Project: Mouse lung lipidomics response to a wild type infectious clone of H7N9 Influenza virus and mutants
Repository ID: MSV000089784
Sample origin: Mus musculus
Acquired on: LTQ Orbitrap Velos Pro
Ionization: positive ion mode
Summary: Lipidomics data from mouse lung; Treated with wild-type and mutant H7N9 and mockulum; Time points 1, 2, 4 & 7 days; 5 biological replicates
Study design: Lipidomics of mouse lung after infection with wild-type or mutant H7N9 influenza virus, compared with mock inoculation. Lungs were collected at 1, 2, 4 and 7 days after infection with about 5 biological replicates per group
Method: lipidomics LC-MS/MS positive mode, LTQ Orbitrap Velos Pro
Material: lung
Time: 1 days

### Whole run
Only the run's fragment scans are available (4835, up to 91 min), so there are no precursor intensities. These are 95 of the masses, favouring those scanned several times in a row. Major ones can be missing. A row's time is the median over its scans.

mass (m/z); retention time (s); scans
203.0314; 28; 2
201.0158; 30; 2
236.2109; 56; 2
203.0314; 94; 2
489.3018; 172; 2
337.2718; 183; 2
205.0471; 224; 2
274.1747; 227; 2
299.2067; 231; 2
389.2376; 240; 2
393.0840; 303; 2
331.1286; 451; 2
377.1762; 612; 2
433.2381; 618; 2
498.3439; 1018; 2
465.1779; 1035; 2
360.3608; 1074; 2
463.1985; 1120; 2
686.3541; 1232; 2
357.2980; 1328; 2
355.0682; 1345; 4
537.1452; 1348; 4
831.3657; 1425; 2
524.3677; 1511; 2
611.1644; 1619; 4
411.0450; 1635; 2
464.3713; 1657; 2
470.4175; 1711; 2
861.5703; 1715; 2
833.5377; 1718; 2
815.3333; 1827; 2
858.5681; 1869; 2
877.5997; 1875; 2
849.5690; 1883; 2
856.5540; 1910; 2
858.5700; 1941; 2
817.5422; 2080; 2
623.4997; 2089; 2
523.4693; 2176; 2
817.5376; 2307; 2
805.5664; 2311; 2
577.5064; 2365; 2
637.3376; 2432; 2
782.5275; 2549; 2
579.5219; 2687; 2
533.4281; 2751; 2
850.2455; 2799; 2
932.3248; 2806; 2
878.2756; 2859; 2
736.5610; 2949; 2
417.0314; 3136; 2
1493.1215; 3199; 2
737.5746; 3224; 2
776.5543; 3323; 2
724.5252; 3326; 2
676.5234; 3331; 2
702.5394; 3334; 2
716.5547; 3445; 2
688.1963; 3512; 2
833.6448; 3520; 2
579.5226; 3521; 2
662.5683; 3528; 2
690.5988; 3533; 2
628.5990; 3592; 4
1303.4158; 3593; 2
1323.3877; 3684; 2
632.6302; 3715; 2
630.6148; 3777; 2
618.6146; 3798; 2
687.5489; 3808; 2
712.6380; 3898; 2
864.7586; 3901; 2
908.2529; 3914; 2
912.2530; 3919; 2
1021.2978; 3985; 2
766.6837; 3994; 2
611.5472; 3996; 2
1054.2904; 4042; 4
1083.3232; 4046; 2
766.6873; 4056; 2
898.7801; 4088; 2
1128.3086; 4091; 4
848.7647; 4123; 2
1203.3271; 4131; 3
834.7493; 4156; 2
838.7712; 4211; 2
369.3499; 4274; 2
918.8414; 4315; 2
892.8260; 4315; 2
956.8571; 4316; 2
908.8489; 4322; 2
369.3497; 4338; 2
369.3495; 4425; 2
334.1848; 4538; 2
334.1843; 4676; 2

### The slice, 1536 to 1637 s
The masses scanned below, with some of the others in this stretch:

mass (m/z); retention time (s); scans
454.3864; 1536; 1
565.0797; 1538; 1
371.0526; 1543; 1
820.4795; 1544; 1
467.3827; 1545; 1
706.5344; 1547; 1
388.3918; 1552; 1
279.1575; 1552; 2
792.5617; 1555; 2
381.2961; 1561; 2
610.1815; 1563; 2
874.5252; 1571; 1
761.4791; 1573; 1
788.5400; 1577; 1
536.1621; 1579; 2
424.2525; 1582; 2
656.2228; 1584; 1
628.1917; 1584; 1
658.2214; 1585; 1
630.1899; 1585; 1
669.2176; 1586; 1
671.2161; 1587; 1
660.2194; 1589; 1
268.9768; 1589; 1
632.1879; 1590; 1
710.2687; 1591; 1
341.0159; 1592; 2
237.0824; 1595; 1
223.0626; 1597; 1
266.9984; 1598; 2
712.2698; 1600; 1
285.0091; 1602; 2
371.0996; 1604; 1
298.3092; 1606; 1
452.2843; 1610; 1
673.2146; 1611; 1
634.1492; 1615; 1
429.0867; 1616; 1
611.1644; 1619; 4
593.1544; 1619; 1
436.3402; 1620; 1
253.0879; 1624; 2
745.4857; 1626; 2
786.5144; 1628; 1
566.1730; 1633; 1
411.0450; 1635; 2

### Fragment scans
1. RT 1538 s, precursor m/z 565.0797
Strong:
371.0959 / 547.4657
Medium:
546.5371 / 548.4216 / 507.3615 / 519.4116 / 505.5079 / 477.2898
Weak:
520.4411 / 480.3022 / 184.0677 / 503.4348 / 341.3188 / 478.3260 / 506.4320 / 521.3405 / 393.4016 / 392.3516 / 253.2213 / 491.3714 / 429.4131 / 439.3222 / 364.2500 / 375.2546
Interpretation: Tentative composition C16H27N2O16P2+. Much of the strong signal is not assigned to this ion.

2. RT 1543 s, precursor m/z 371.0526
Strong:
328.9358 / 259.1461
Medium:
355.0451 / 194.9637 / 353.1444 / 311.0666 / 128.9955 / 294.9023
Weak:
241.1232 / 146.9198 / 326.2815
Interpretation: Likely metal adduct ion. This scan alone may not settle the call. Estimated probability 0.75.

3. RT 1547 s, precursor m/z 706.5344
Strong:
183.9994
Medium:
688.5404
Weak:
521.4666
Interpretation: Tentative composition C38H77NO8P+. Estimated probability 0.66. Likely class: Glycerophospholipids.
Assigned peaks: 521.4666 C30H66O4P+; 183.9994 C3H7NO6P+

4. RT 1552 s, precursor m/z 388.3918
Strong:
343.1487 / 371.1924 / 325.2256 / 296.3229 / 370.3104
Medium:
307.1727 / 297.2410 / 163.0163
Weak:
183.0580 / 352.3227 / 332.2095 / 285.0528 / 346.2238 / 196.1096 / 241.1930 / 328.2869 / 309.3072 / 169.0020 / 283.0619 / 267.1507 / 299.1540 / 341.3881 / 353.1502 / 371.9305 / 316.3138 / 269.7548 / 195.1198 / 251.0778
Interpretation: Tentative composition C27H50N+.

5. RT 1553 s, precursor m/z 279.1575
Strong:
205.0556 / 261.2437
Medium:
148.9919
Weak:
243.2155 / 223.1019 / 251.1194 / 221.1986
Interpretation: The ion is C16H23O4+. This scan alone may not settle the call. Much of the strong signal is not assigned to this ion.

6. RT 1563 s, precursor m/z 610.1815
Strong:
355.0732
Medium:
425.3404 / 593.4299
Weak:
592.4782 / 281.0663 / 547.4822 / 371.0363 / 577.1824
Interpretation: Likely siloxane background ion. This scan alone may not settle the call. Estimated probability 0.93.

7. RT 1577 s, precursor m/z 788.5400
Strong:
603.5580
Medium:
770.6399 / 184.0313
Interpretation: Tentative composition C42H79NO10P+. Estimated probability 0.75. Likely class: Glycerophospholipids.

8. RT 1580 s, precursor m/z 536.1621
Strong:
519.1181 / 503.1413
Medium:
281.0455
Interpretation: Likely siloxane background ion. This scan alone may not settle the call. Estimated probability 0.93.

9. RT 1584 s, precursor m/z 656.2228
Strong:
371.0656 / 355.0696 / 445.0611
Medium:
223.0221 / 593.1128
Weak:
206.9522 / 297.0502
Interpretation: Likely siloxane background ion. This scan alone may not settle the call. Estimated probability 0.93.

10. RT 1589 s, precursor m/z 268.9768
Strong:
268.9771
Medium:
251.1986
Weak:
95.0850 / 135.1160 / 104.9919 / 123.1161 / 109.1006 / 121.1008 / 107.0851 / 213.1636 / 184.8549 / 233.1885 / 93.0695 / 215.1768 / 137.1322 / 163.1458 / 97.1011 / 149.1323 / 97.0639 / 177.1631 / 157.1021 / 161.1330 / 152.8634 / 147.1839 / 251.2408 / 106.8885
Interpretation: No confident match or formula.

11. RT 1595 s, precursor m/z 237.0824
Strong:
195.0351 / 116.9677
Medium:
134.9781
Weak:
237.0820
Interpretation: Likely inorganic or metal-containing ion. Estimated probability 0.93.

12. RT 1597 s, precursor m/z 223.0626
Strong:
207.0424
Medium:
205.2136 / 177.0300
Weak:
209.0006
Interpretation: Likely siloxane background ion. This scan alone may not settle the call. Estimated probability 0.86.

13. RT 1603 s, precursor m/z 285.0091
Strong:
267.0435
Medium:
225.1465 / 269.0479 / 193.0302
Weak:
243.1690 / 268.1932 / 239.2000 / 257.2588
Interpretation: Likely inorganic or metal-containing ion. This scan alone may not settle the call. Estimated probability 0.78.

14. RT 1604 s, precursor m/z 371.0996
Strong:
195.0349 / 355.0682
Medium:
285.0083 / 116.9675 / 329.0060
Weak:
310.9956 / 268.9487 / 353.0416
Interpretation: Likely siloxane background ion. This scan alone may not settle the call. Estimated probability 0.93.

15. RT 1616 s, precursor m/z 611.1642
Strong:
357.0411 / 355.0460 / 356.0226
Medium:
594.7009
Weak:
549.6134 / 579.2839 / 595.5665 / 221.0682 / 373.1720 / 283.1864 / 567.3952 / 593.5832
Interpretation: Likely siloxane background ion. This scan alone may not settle the call. Estimated probability 0.93.

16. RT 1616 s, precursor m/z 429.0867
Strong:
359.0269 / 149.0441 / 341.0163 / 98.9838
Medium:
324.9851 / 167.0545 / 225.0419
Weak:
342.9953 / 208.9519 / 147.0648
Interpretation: Likely siloxane background ion. Estimated probability 0.95.

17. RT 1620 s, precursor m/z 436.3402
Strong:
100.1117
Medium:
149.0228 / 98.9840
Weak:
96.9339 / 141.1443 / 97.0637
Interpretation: Candidate ion formulas, none certain: C26H46NO4+, score 0.38. Fragments with one fitting formula: 100.1117 C6H14N+.

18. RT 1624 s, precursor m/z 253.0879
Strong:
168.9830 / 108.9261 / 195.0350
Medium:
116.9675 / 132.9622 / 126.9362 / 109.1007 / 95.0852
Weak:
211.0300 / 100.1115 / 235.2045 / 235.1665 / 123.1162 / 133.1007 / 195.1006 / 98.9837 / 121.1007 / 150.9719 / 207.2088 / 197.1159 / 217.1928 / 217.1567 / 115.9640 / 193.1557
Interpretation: Fragments with one fitting formula: 133.1007 C10H13+, 123.1162 C9H15+, 121.1007 C9H13+, 109.1007 C8H13+, 95.0852 C7H11+.

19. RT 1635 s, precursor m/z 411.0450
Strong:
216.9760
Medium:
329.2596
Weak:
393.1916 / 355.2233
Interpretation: Likely inorganic or metal-containing ion. Estimated probability 0.80.

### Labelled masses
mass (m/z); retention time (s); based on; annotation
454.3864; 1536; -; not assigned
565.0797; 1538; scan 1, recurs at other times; tentatively C16H27N2O16P2+ (the spectrum may be mixed) (perhaps background, or a peak's tail)
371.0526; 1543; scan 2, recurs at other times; probably a metal adduct ion (perhaps background, or a peak's tail)
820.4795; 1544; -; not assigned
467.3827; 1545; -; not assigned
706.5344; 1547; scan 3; tentatively C38H77NO8P+
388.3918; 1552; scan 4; tentatively C27H50N+
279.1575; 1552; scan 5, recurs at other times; probably C16H23O4+ (the spectrum may be mixed) (perhaps background, or a peak's tail)
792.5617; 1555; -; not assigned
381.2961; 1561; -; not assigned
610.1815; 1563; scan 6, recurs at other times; probably a siloxane background ion (perhaps background, or a peak's tail)
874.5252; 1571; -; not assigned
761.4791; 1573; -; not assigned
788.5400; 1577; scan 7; tentatively C42H79NO10P+
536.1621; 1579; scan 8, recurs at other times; probably a siloxane background ion (perhaps background, or a peak's tail)
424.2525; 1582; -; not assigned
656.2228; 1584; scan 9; probably a siloxane background ion
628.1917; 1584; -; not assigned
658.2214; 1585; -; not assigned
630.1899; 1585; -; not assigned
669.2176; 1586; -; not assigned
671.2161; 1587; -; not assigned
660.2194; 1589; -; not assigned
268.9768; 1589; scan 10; not assigned
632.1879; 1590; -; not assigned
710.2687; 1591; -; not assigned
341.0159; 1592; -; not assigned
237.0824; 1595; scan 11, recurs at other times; probably an inorganic or metal-containing ion (perhaps background, or a peak's tail)
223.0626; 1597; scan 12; probably a siloxane background ion
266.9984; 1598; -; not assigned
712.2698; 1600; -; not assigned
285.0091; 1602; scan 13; probably an inorganic or metal-containing ion
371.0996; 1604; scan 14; probably a siloxane background ion
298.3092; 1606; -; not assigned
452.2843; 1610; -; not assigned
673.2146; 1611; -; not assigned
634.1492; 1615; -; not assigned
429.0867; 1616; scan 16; probably a siloxane background ion
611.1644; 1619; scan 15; probably a siloxane background ion
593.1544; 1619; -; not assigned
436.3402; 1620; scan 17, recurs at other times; not assigned (perhaps background, or a peak's tail)
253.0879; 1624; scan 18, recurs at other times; not assigned (perhaps background, or a peak's tail)
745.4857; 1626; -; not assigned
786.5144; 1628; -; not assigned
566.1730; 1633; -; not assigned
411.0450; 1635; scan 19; probably an inorganic or metal-containing ion